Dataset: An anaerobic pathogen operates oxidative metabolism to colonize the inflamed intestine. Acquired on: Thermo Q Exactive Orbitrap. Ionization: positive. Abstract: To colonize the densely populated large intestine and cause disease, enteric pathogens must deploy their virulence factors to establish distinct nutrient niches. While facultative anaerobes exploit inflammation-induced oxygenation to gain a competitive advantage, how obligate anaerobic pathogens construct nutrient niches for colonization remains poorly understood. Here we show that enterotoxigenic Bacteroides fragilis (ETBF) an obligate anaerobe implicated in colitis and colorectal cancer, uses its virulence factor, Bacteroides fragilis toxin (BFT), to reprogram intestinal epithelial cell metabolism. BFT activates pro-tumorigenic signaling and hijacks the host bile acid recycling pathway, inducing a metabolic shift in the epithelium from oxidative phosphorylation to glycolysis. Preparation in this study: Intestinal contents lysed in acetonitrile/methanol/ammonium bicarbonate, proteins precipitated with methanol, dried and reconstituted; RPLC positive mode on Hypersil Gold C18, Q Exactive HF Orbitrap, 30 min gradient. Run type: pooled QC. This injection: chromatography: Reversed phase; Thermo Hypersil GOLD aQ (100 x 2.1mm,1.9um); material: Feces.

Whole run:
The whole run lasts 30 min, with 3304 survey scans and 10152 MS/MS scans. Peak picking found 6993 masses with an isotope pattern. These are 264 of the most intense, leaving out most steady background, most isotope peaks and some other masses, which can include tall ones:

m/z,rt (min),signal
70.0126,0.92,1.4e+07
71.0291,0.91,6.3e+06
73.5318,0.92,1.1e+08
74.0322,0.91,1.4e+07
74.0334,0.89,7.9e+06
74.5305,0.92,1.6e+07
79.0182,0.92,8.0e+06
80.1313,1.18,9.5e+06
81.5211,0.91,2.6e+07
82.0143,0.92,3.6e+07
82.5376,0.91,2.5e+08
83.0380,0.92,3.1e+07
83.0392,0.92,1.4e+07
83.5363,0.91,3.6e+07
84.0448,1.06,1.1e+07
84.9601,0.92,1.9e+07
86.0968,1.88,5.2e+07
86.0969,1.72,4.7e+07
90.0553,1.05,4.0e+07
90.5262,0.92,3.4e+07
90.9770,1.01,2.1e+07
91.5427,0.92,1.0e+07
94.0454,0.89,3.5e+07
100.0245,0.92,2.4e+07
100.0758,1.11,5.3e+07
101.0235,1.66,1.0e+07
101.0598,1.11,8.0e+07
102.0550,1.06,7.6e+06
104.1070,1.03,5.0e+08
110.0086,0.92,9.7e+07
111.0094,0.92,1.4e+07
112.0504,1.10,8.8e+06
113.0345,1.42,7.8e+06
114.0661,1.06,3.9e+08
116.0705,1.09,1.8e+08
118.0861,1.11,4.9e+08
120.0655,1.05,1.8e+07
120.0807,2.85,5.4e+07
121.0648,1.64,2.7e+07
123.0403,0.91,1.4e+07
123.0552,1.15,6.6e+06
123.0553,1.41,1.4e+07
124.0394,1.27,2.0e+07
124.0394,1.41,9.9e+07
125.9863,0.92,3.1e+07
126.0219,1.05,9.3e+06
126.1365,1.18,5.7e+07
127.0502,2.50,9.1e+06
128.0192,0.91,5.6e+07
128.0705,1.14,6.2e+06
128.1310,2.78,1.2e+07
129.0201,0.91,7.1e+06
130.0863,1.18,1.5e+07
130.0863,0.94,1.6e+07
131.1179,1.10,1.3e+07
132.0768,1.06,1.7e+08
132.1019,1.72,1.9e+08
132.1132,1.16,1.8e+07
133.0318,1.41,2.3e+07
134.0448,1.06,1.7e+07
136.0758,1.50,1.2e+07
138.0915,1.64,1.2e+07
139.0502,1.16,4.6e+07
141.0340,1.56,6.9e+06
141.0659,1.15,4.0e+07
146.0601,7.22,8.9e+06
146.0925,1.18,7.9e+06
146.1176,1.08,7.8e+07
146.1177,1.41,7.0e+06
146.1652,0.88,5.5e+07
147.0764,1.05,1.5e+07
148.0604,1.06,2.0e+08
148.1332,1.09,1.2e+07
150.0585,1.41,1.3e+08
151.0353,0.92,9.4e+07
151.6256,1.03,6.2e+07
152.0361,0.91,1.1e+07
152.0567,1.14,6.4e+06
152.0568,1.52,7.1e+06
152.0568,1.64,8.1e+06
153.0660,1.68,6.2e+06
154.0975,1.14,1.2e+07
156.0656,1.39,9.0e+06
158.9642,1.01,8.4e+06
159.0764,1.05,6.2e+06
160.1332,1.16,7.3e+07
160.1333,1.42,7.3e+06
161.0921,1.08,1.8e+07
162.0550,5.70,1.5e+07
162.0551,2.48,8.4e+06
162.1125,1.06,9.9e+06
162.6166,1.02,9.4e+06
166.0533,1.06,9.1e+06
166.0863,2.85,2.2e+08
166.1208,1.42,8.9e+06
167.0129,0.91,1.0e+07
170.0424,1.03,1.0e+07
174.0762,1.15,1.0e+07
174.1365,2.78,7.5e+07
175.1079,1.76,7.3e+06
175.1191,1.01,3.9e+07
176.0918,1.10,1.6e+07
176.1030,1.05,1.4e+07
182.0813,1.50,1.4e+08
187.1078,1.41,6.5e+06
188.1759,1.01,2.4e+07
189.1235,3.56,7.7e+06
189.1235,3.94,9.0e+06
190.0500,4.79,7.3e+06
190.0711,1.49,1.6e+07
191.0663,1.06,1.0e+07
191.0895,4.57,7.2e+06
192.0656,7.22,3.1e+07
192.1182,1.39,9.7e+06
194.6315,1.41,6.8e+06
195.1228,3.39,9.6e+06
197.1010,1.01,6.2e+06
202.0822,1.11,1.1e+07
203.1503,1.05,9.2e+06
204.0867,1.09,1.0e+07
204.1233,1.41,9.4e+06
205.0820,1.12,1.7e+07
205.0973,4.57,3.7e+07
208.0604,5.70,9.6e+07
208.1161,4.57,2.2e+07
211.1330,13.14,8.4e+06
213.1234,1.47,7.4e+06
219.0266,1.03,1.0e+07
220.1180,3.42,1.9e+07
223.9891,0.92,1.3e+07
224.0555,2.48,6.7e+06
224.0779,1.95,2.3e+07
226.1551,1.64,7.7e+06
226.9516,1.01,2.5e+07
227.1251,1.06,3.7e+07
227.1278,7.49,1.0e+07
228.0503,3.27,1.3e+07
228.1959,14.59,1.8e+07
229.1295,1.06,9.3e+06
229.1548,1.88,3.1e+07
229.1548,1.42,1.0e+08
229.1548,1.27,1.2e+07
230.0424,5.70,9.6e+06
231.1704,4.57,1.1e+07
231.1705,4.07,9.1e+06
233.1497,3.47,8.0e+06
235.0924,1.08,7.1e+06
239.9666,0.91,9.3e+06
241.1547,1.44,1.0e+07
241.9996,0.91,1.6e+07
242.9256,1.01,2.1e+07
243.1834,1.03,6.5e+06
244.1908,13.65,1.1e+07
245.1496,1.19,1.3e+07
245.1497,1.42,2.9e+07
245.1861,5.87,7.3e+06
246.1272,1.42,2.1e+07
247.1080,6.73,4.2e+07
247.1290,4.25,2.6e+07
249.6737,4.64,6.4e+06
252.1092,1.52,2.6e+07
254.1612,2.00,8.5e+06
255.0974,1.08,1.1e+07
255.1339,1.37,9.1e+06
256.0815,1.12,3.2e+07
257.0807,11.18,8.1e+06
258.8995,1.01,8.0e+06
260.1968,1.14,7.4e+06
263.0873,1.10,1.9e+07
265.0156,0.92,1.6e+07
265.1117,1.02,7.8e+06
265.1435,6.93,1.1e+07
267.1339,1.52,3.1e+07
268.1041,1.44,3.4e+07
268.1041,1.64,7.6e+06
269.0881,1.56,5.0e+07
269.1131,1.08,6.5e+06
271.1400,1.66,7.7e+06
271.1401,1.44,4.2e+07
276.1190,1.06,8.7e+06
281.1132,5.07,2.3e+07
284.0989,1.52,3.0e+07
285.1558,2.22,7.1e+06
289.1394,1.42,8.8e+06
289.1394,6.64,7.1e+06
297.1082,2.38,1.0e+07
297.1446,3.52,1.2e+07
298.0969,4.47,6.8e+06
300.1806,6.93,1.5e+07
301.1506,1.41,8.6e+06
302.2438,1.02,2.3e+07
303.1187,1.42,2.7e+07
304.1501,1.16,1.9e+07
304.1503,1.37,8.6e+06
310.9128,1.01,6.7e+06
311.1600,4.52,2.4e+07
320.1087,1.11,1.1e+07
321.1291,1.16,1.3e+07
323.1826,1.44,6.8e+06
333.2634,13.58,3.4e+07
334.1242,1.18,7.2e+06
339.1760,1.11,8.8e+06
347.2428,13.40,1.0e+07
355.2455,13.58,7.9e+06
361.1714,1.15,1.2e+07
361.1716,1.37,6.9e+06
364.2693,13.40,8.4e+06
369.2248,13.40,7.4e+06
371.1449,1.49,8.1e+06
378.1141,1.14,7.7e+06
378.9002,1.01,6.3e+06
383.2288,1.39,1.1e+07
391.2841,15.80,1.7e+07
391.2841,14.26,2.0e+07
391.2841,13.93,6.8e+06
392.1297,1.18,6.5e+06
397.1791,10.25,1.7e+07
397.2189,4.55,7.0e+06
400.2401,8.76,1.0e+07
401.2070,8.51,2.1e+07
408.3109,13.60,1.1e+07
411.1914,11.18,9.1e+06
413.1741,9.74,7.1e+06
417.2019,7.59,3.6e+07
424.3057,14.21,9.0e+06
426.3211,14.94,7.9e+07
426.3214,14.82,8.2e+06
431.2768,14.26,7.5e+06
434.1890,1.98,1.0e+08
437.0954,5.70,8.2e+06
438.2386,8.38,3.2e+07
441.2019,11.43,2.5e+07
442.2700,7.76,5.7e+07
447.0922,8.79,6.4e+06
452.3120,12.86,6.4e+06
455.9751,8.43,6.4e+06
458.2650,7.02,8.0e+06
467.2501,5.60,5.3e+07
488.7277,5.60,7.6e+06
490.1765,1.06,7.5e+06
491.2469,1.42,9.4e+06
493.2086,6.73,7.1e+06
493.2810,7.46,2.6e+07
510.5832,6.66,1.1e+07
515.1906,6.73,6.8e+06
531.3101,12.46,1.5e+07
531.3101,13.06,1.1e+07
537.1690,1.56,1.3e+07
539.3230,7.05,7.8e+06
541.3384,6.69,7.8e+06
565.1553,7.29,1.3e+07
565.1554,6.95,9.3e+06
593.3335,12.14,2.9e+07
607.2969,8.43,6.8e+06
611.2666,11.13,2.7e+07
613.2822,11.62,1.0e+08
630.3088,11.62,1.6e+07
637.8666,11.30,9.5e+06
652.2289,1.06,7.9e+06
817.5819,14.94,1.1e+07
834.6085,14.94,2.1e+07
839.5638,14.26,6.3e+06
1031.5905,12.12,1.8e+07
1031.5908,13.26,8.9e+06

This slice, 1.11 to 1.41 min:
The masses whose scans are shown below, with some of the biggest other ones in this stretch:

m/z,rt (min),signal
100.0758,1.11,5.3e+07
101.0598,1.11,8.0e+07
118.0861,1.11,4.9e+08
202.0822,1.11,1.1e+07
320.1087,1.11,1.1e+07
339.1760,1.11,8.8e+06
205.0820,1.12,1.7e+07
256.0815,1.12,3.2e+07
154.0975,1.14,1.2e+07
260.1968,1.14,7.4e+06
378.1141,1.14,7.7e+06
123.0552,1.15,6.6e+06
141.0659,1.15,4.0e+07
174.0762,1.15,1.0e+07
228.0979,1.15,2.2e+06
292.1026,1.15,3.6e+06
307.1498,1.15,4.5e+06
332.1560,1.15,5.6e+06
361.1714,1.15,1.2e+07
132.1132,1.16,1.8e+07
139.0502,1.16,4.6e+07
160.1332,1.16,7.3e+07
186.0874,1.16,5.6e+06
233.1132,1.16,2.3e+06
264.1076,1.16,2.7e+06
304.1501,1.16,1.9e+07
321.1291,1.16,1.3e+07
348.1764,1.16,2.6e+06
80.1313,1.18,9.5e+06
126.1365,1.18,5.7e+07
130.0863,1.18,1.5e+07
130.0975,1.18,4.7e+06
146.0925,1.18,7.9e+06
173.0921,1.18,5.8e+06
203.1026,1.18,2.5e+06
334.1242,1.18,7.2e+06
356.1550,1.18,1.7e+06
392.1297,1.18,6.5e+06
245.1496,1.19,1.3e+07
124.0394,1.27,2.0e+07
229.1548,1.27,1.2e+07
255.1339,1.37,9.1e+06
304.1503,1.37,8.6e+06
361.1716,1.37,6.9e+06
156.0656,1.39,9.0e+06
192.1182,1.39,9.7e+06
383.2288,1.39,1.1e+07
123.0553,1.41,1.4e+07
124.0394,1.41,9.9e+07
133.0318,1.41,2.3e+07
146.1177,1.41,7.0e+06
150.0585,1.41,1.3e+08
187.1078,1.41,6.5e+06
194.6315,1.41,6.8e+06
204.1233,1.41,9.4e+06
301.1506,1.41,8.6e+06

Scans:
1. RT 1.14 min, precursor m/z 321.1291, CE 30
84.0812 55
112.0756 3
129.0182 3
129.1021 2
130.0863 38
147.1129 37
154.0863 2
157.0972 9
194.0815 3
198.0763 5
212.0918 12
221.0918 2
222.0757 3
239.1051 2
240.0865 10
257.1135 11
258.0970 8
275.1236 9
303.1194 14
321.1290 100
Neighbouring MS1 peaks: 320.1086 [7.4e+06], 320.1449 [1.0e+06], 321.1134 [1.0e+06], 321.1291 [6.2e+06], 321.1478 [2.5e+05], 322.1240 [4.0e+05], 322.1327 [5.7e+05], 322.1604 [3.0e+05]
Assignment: C12H21N2O8+; most likely C12H20N2O8 as [M+H]+. No structure assigned. Confidence 0.99. Class: Carboxylic acids and derivatives.
Possible structures for C12H20N2O8 [M+H]+ (probability): NC(CCCCNC(=O)C(O)(CC(=O)O)CC(=O)O)C(=O)O, p=0.16; NCCCCC(NC(=O)C(O)(CC(=O)O)CC(=O)O)C(=O)O (in silico), p=0.03; NCCCCC(N)C(=O)OC(=O)CC(O)(CC(=O)O)C(=O)O, p=0.03; NC(CCCCNC(=O)CC(O)(CC(=O)O)C(=O)O)C(=O)O (in silico), p=0.03; not listed, p=0.75
Fragment ions: 84.0812 = C5H10N+; 112.0756 = C6H10NO+; 129.0182 = C5H5O4+; 129.1021 = C6H13N2O+; 130.0863 = C6H12NO2+; 147.1129 = C6H15N2O2+; 157.0972 = C7H13N2O2+; 194.0815 = C10H12NO3+; 198.0763 = C9H12NO4+; 212.0918 = C10H14NO4+; 222.0757 = C11H12NO4+; 240.0865 = C11H14NO5+; 257.1135 = C11H17N2O5+; 258.0970 = C11H16NO6+; 275.1236 = C11H19N2O6+; 303.1194 = C12H19N2O7+; 321.1290 = precursor

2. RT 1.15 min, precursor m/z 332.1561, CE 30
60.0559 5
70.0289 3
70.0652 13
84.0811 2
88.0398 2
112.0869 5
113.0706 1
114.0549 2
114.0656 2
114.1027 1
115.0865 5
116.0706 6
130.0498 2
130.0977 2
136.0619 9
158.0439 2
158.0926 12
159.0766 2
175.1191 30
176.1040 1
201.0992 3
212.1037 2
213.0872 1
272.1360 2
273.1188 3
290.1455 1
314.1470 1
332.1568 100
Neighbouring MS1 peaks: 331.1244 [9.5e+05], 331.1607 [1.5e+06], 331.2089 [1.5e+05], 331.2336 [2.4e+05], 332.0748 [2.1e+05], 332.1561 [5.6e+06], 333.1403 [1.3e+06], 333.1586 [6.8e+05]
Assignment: C12H22N5O6+; most likely C12H21N5O6 as [M+H]+. No structure assigned. Confidence 0.99.
Fragment ions: 70.0289 = C3H4NO+; 70.0652 = C4H8N+; 84.0811 = C5H10N+; 88.0398 = C3H6NO2+; 112.0869 = C5H10N3+; 113.0706 = C5H9N2O+; 114.0549 = C5H8NO2+; 114.0656 = C4H8N3O+; 114.1027 = C5H12N3+; 115.0865 = C5H11N2O+; 116.0706 = C5H10NO2+; 130.0498 = C5H8NO3+; 130.0977 = C5H12N3O+; 136.0619 = C5H6N5+; 158.0926 = C6H12N3O2+; 159.0766 = C6H11N2O3+; 175.1191 = C6H15N4O2+; 176.1040 = C6H14N3O3+; 201.0992 = C7H13N4O3+; 212.1037 = C9H14N3O3+; 213.0872 = C9H13N2O4+; 272.1360 = C10H18N5O4+; 273.1188 = C10H17N4O5+; 290.1455 = C10H20N5O5+; 314.1470 = C12H20N5O5+; 332.1568 = precursor

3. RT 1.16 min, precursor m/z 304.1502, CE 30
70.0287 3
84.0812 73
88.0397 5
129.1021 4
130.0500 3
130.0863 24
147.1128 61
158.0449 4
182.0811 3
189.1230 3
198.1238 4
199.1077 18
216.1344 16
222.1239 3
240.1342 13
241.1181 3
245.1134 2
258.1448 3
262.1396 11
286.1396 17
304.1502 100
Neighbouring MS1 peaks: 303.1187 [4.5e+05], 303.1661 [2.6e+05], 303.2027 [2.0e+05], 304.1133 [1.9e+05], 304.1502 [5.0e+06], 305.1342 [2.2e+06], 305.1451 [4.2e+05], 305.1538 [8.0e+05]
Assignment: C12H22N3O6+; most likely C12H21N3O6 as [M+H]+. No structure assigned. Confidence 0.99. Class: Carboxylic acids and derivatives.
Fragment ions: 84.0812 = C5H10N+; 88.0397 = C3H6NO2+; 129.1021 = C6H13N2O+; 130.0863 = C6H12NO2+; 147.1128 = C6H15N2O2+; 158.0449 = C6H8NO4+; 189.1230 = C8H17N2O3+; 198.1238 = C9H16N3O2+; 199.1077 = C9H15N2O3+; 216.1344 = C9H18N3O3+; 240.1342 = C11H18N3O3+; 262.1396 = C10H20N3O5+; 286.1396 = C12H20N3O5+; 304.1502 = precursor

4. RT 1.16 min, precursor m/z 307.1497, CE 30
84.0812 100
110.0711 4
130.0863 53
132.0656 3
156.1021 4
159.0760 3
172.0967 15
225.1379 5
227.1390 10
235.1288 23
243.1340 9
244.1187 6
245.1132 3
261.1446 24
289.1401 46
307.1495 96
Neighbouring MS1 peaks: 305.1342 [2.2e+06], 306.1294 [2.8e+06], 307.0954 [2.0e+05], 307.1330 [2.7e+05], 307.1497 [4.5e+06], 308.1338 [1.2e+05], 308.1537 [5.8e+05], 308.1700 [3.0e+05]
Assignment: C12H23N2O7+; most likely C12H22N2O7 as [M+H]+. No structure assigned. Confidence 0.96.
Fragment ions: 84.0812 = C5H10N+; 130.0863 = C6H12NO2+; 156.1021 = C8H14NO2+; 172.0967 = C8H14NO3+; 227.1390 = C11H19N2O3+; 235.1288 = C9H19N2O5+; 243.1340 = C11H19N2O4+; 244.1187 = C11H18NO5+; 261.1446 = C11H21N2O5+; 289.1401 = C12H21N2O6+; 307.1495 = precursor

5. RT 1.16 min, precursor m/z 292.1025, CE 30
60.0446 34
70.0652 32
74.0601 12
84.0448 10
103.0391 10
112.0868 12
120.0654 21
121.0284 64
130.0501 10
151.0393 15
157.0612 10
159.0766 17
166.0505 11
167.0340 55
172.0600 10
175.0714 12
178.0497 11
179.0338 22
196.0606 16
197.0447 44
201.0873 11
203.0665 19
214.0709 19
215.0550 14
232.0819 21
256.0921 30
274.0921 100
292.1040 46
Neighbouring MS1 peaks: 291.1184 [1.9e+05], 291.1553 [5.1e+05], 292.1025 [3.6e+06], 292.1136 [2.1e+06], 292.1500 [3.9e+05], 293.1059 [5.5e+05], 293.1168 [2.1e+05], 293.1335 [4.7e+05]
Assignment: Ion formula C11H18NO8+; adduct and structure open. Confidence 1.00.
Fragment ions: 60.0446 = C2H6NO+; 70.0652 = C4H8N+; 74.0601 = C3H8NO+; 84.0448 = C4H6NO+; 103.0391 = C4H7O3+; 120.0654 = C4H10NO3+; 121.0284 = C7H5O2+; 130.0501 = C5H8NO3+; 151.0393 = C8H7O3+; 166.0505 = C8H8NO3+; 167.0340 = C8H7O4+; 172.0600 = C7H10NO4+; 178.0497 = C9H8NO3+; 179.0338 = C9H7O4+; 196.0606 = C9H10NO4+; 197.0447 = C9H9O5+; 214.0709 = C9H12NO5+; 215.0550 = C9H11O6+; 232.0819 = C9H14NO6+; 274.0921 = C11H16NO7+; 292.1040 = precursor

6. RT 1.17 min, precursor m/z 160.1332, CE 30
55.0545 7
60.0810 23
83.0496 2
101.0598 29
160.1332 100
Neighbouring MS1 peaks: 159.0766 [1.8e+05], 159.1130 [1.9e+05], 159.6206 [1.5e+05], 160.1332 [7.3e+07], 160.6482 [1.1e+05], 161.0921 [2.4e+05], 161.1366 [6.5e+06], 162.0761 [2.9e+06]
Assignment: Ion formula C8H18NO2+; adduct and structure open. Confidence 1.00.
Fragment ions: 55.0545 = C4H7+; 60.0810 = C3H10N+; 83.0496 = C5H7O+; 101.0598 = C5H9O2+; 160.1332 = precursor

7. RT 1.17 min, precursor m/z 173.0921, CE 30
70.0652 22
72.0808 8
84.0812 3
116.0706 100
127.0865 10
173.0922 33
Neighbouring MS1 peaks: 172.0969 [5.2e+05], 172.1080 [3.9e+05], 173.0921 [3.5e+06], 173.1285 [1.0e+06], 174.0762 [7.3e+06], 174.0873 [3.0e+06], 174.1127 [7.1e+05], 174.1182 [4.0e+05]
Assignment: Ion formula C7H13N2O3+; adduct and structure open. Confidence 1.00.
Fragment ions: 70.0652 = C4H8N+; 72.0808 = C4H10N+; 116.0706 = C5H10NO2+; 127.0865 = C6H11N2O+; 173.0922 = precursor

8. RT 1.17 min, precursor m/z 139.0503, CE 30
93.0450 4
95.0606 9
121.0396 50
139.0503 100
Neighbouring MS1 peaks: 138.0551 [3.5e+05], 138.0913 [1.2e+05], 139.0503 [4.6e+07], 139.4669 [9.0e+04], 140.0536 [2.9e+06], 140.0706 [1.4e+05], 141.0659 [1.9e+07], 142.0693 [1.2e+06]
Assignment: Ion formula C6H7N2O2+; adduct and structure open. Confidence 1.00. Class: Azoles. Possibly formed in the source.
Fragment ions: 93.0450 = C5H5N2+; 95.0606 = C5H7N2+; 121.0396 = C6H5N2O+; 139.0503 = precursor

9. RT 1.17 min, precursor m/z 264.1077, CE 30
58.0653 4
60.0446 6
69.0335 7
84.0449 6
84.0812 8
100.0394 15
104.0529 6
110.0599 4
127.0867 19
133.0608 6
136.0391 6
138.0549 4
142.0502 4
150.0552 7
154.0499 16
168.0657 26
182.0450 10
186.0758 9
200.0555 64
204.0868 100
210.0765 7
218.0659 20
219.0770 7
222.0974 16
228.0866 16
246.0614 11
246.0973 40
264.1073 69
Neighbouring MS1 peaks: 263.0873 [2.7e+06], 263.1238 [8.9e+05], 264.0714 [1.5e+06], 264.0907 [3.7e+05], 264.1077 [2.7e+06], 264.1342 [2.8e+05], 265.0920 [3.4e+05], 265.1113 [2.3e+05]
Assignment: Ion formula C10H18NO7+; adduct and structure open. Confidence 0.95.
Fragment ions: 58.0653 = C3H8N+; 60.0446 = C2H6NO+; 69.0335 = C4H5O+; 84.0449 = C4H6NO+; 84.0812 = C5H10N+; 100.0394 = C4H6NO2+; 136.0391 = C7H6NO2+; 138.0549 = C7H8NO2+; 142.0502 = C6H8NO3+; 150.0552 = C8H8NO2+; 154.0499 = C7H8NO3+; 168.0657 = C8H10NO3+; 182.0450 = C8H8NO4+; 186.0758 = C8H12NO4+; 200.0555 = C8H10NO5+; 204.0868 = C8H14NO5+; 210.0765 = C10H12NO4+; 218.0659 = C8H12NO6+; 222.0974 = C8H16NO6+; 228.0866 = C10H14NO5+; 246.0973 = C10H16NO6+; 264.1073 = precursor

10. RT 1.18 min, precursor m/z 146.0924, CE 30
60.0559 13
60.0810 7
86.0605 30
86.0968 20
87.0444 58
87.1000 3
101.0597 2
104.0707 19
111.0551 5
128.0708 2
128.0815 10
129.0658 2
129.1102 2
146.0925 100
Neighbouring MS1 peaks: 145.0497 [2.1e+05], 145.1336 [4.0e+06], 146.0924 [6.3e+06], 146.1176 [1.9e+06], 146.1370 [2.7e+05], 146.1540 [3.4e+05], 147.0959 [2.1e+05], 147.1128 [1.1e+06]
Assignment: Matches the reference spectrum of 4-guanidinobutanoic acid. Formula C5H11N3O2, ion [M+H]+, structure N=C(N)NCCCC(=O)O. Belongs to Carboxylic acids and derivatives.
Fragment ions: 60.0810 = C3H10N+; 86.0605 = C4H8NO+; 87.0444 = C4H7O2+ from *CCCC(=O)O; 104.0707 = C4H10NO2+; 111.0551 = C5H7N2O+; 128.0815 = C5H10N3O+; 129.0658 = C5H9N2O2+; 146.0925 = precursor

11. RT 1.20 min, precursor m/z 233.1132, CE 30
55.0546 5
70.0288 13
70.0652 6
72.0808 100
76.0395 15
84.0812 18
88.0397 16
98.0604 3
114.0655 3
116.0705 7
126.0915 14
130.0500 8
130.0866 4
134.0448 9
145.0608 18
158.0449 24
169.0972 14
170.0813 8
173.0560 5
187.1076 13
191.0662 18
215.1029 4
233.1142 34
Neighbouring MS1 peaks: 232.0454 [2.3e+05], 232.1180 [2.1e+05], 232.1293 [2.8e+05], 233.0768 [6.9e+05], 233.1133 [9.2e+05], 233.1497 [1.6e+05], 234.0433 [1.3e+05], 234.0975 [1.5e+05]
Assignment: C9H17N2O5+; most likely C9H16N2O5 as [M+H]+. No structure assigned. Confidence 0.98. Class: Carboxylic acids and derivatives.
Fragment ions: 55.0546 = C4H7+; 70.0288 = C3H4NO+; 70.0652 = C4H8N+; 72.0808 = C4H10N+; 76.0395 = C2H6NO2+; 84.0812 = C5H10N+; 88.0397 = C3H6NO2+; 116.0705 = C5H10NO2+; 126.0915 = C7H12NO+; 130.0500 = C5H8NO3+; 130.0866 = C6H12NO2+; 134.0448 = C4H8NO4+; 145.0608 = C5H9N2O3+; 158.0449 = C6H8NO4+; 169.0972 = C8H13N2O2+; 170.0813 = C8H12NO3+; 173.0560 = C6H9N2O4+; 187.1076 = C8H15N2O3+; 191.0662 = C6H11N2O5+; 215.1029 = C9H15N2O4+; 233.1142 = precursor

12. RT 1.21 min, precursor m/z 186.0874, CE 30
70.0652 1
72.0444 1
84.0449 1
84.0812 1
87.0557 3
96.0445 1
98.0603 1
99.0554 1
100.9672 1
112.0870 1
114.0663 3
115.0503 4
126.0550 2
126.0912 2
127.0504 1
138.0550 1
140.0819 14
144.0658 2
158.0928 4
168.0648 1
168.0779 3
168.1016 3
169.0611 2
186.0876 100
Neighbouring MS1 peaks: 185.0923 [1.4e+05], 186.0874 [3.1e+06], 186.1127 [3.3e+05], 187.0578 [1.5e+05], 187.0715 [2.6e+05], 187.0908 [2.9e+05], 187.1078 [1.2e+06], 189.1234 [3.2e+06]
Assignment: Ion formula C7H12N3O3+; adduct and structure open. Confidence 0.98.
Fragment ions: 72.0444 = C3H6NO+; 84.0449 = C4H6NO+; 84.0812 = C5H10N+; 87.0557 = C3H7N2O+; 96.0445 = C5H6NO+; 98.0603 = C5H8NO+; 99.0554 = C4H7N2O+; 112.0870 = C5H10N3+; 114.0663 = C4H8N3O+; 115.0503 = C4H7N2O2+; 126.0550 = C6H8NO2+; 127.0504 = C5H7N2O2+; 140.0819 = C6H10N3O+; 144.0658 = C6H10NO3+; 158.0928 = C6H12N3O2+; 169.0611 = C7H9N2O3+; 186.0876 = precursor

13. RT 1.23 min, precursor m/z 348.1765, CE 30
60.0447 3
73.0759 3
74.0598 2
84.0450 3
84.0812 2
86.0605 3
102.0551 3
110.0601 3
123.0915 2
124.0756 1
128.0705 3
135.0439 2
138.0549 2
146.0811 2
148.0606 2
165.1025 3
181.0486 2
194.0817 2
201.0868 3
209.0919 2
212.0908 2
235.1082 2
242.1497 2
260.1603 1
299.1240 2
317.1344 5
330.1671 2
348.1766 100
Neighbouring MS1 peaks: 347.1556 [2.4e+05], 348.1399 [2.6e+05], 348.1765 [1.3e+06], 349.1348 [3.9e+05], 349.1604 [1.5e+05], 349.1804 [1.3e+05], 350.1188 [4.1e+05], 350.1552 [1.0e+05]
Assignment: Ion formula probably C14H26N3O7+. Confidence 0.63.
Fragment ions: 60.0447 = C2H6NO+; 73.0759 = C3H9N2+; 74.0598 = C3H8NO+; 84.0450 = C4H6NO+; 84.0812 = C5H10N+; 86.0605 = C4H8NO+; 102.0551 = C4H8NO2+; 110.0601 = C6H8NO+; 123.0915 = C7H11N2+; 124.0756 = C7H10NO+; 128.0705 = C6H10NO2+; 135.0439 = C8H7O2+; 138.0549 = C7H8NO2+; 146.0811 = C6H12NO3+; 148.0606 = C5H10NO4+; 165.1025 = C9H13N2O+; 181.0486 = C7H7N3O3+•; 201.0868 = C8H13N2O4+; 235.1082 = C12H15N2O3+; 242.1497 = C11H20N3O3+; 260.1603 = C11H22N3O4+; 299.1240 = C13H19N2O6+; 317.1344 = C13H21N2O7+; 330.1671 = C14H24N3O6+; 348.1766 = precursor

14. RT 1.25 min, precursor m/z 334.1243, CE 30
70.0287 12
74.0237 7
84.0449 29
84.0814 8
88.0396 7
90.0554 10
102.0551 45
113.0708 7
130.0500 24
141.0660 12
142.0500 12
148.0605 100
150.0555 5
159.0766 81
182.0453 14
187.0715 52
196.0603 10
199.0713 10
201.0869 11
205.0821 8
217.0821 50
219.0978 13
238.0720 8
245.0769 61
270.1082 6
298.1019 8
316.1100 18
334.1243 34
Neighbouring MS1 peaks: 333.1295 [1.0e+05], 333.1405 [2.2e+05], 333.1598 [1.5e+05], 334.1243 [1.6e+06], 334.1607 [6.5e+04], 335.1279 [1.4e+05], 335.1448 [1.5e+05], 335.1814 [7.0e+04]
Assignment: Tentatively Asp-Glu-Ala, CC(NC(=O)C(CCC(=O)O)NC(=O)C(N)CC(=O)O)C(=O)O or a related isomer (C12H19N3O8, [M+H]+). Confidence 0.51.
Fragment ions: 70.0287 = C3H4NO+; 74.0237 = C2H4NO2+; 84.0449 = C4H6NO+; 84.0814 = C5H10N+; 88.0396 = C3H6NO2+; 90.0554 = C3H8NO2+; 102.0551 = C4H8NO2+; 113.0708 = C5H9N2O+; 130.0500 = C5H8NO3+; 141.0660 = C6H9N2O2+; 142.0500 = C6H8NO3+; 148.0605 = C5H10NO4+; 150.0555 = C8H8NO2+; 159.0766 = C6H11N2O3+; 182.0453 = C8H8NO4+; 187.0715 = C7H11N2O4+; 196.0603 = C9H10NO4+; 199.0713 = C8H11N2O4+; 201.0869 = C8H13N2O4+; 205.0821 = C7H13N2O5+; 217.0821 = C8H13N2O5+; 219.0978 = C8H15N2O5+; 238.0720 = C11H12NO5+; 245.0769 = C9H13N2O6+; 270.1082 = C11H16N3O5+; 334.1243 = precursor

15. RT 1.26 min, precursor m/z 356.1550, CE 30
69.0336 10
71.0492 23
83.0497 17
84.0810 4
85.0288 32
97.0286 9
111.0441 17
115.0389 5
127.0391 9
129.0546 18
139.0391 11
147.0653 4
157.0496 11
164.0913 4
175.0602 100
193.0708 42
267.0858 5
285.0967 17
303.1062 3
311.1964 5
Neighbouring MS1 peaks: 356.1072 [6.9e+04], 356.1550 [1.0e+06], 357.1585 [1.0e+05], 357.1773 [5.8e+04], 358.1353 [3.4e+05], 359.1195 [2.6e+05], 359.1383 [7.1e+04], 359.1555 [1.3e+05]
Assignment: C13H26NO10+; most likely C13H22O10 as [M+NH4]+. No structure assigned. Confidence 0.99.
Fragment ions: 69.0336 = C4H5O+; 71.0492 = C4H7O+; 83.0497 = C5H7O+; 85.0288 = C4H5O2+; 97.0286 = C5H5O2+; 111.0441 = C6H7O2+; 115.0389 = C5H7O3+; 127.0391 = C6H7O3+; 129.0546 = C6H9O3+; 139.0391 = C7H7O3+; 157.0496 = C7H9O4+; 175.0602 = C7H11O5+; 193.0708 = C7H13O6+; 267.0858 = C13H15O6+; 285.0967 = C13H17O7+

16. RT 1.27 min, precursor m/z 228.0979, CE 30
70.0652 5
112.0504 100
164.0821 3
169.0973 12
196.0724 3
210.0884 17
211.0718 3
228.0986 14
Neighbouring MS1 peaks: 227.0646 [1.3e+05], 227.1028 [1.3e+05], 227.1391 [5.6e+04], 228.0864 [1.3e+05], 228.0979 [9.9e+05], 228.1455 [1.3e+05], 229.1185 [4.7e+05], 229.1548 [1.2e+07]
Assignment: Ion formula C9H14N3O4+; adduct and structure open. Confidence 1.00.
Fragment ions: 70.0652 = C4H8N+; 112.0504 = C4H6N3O+; 169.0973 = C8H13N2O2+; 210.0884 = C9H12N3O3+; 228.0986 = precursor

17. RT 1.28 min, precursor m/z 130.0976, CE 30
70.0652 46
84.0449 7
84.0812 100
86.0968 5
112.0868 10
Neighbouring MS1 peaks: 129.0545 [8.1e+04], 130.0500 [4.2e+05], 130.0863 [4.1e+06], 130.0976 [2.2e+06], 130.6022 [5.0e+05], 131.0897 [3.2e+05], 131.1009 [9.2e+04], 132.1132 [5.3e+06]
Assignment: Ion formula C5H12N3O+; adduct and structure open. The spectrum may be mixed.

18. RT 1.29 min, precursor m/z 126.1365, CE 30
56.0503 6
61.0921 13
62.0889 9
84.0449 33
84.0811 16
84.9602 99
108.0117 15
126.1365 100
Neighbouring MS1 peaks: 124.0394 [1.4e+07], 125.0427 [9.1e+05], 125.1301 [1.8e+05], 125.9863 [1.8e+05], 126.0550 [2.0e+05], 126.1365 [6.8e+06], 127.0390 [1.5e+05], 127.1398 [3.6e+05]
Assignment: Unassigned.

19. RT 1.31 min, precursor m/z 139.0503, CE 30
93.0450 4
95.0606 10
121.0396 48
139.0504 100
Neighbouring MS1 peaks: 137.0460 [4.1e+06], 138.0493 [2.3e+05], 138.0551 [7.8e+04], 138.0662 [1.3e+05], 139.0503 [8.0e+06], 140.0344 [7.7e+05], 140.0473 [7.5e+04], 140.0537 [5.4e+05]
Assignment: [M+H]+ of C6H6N2O2, probably Urocanic acid, O=C(O)C=Cc1cnc[nH]1. Confidence 0.81. Class: Azoles.
Possible structures for C6H6N2O2 [M+H]+ (probability): Urocanic acid, O=C(O)C=Cc1cnc[nH]1, p=0.81; not listed, p=0.19
Fragment ions: 93.0450 = C5H5N2+; 95.0606 = C5H7N2+; 121.0396 = C6H5N2O+; 139.0504 = precursor

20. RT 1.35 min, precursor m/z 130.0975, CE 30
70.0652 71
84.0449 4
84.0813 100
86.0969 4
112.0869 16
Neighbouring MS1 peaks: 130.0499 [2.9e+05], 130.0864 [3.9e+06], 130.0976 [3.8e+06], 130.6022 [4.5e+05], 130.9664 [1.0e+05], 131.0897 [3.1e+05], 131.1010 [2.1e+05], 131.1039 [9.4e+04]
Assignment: Ion formula C5H12N3O+; adduct and structure open. The spectrum may be mixed.

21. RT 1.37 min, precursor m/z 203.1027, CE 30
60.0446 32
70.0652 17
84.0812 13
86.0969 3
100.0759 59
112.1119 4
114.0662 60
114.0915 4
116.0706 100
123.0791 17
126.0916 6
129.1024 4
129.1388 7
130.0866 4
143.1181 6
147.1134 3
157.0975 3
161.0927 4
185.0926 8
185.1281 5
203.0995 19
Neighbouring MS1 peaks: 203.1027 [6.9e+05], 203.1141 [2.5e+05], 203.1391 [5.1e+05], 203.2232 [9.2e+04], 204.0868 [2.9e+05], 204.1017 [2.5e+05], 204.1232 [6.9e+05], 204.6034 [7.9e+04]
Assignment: Likely Ser-Pro, NC(CO)C(=O)N1CCCC1C(=O)O or a close isomer (C8H14N2O4, [M+H]+). Confidence 0.72. Class: Carboxylic acids and derivatives. The spectrum may be mixed.
Fragment ions: 60.0446 = C2H6NO+; 70.0652 = C4H8N+; 84.0812 = C5H10N+; 100.0759 = C5H10NO+; 114.0915 = C6H12NO+; 116.0706 = C5H10NO2+; 126.0916 = C7H12NO+; 185.0926 = C8H13N2O3+

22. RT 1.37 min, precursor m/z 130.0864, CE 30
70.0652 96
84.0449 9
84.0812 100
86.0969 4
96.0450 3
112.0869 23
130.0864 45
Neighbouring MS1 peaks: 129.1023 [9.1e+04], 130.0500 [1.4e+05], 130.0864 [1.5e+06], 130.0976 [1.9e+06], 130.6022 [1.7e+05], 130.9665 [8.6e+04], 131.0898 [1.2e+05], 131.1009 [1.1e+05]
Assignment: This mass peaks at the same time as that of scan 1, whose fragments include this mass, so it may be a piece broken off in the ion source. From this scan alone: C6H12NO2+; most likely C6H11NO2 as [M+H]+. No structure assigned. Confidence 0.93. Class: Carboxylic acids and derivatives.
Possible structures for C6H11NO2 [M+H]+ (probability): Pipecolic acid, O=C(O)C1CCCCN1, p=0.29; not listed, p=0.71
Fragment ions: 70.0652 = C4H8N+; 84.0449 = C4H6NO+; 84.0812 = C5H10N+; 130.0864 = precursor

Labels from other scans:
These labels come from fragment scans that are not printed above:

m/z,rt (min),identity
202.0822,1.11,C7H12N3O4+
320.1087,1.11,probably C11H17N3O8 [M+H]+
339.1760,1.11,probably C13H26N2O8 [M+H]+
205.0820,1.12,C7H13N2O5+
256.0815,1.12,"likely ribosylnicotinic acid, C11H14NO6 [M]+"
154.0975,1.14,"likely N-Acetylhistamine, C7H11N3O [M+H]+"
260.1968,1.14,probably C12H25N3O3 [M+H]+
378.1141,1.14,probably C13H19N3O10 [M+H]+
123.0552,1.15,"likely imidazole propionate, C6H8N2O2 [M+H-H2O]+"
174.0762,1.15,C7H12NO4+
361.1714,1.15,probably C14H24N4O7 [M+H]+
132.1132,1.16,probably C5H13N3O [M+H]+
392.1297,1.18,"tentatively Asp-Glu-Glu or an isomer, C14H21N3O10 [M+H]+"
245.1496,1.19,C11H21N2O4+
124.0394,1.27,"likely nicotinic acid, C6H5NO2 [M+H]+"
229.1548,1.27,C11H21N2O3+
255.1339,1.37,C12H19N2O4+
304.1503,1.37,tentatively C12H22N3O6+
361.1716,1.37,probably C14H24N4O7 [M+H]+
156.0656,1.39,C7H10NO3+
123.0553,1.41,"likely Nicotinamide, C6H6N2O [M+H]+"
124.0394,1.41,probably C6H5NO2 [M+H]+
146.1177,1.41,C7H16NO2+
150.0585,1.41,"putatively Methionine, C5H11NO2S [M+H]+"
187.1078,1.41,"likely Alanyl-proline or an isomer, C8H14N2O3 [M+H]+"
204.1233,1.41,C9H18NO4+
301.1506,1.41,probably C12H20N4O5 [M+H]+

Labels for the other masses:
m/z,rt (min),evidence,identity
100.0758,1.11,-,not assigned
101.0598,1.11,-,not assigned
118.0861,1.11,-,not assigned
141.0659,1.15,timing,probably [M+H]+ of the molecule that gives 123.0552 (likely imidazole propionate)
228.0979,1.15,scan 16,C9H14N3O4+
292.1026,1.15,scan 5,C11H18NO8+
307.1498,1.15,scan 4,probably C12H22N2O7 [M+H]+
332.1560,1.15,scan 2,probably C12H21N5O6 [M+H]+
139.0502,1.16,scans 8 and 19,"likely Urocanic acid, C6H6N2O2 [M+H]+"
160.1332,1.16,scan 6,C8H18NO2+
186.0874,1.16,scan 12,C7H12N3O3+
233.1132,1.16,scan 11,probably C9H16N2O5 [M+H]+
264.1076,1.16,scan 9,C10H18NO7+
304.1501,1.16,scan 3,probably C12H21N3O6 [M+H]+
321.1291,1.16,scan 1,probably C12H20N2O8 [M+H]+
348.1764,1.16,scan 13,tentatively C14H26N3O7+
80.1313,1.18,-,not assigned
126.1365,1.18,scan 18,not assigned
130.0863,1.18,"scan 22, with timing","C6H12NO2+, probably an in-source fragment of the molecule that gives 304.1501 (C12H21N3O6)"
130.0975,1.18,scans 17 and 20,probably C5H12N3O+ (the spectrum may be mixed)
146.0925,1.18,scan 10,"putatively 4-guanidinobutanoic acid, C5H11N3O2 [M+H]+"
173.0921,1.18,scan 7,C7H13N2O3+
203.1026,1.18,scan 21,"likely Ser-Pro or an isomer, C8H14N2O4 [M+H]+ (the spectrum may be mixed)"
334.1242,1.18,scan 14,"tentatively Asp-Glu-Ala or an isomer, C12H19N3O8 [M+H]+"
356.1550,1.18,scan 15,probably C13H22O10 [M+NH4]+
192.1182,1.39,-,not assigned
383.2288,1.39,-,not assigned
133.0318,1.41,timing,probably [M+H-NH3]+ of the molecule that gives 150.0585 (putatively Methionine)
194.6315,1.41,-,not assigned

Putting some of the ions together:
- At 1.15 min, 2 masses probably come from one molecule, likely imidazole propionate (C6H8N2O2): 123.0552 [M+H-H2O]+ and 141.0659 [M+H]+.
- At 1.16 min, 2 masses probably come from one molecule, C12H21N3O6: 304.1501 [M+H]+ and 130.0863 fragment.
- At 1.41 min, 2 masses probably come from one molecule, putatively Methionine (C5H11NO2S): 150.0585 [M+H]+ and 133.0318 [M+H-NH3]+.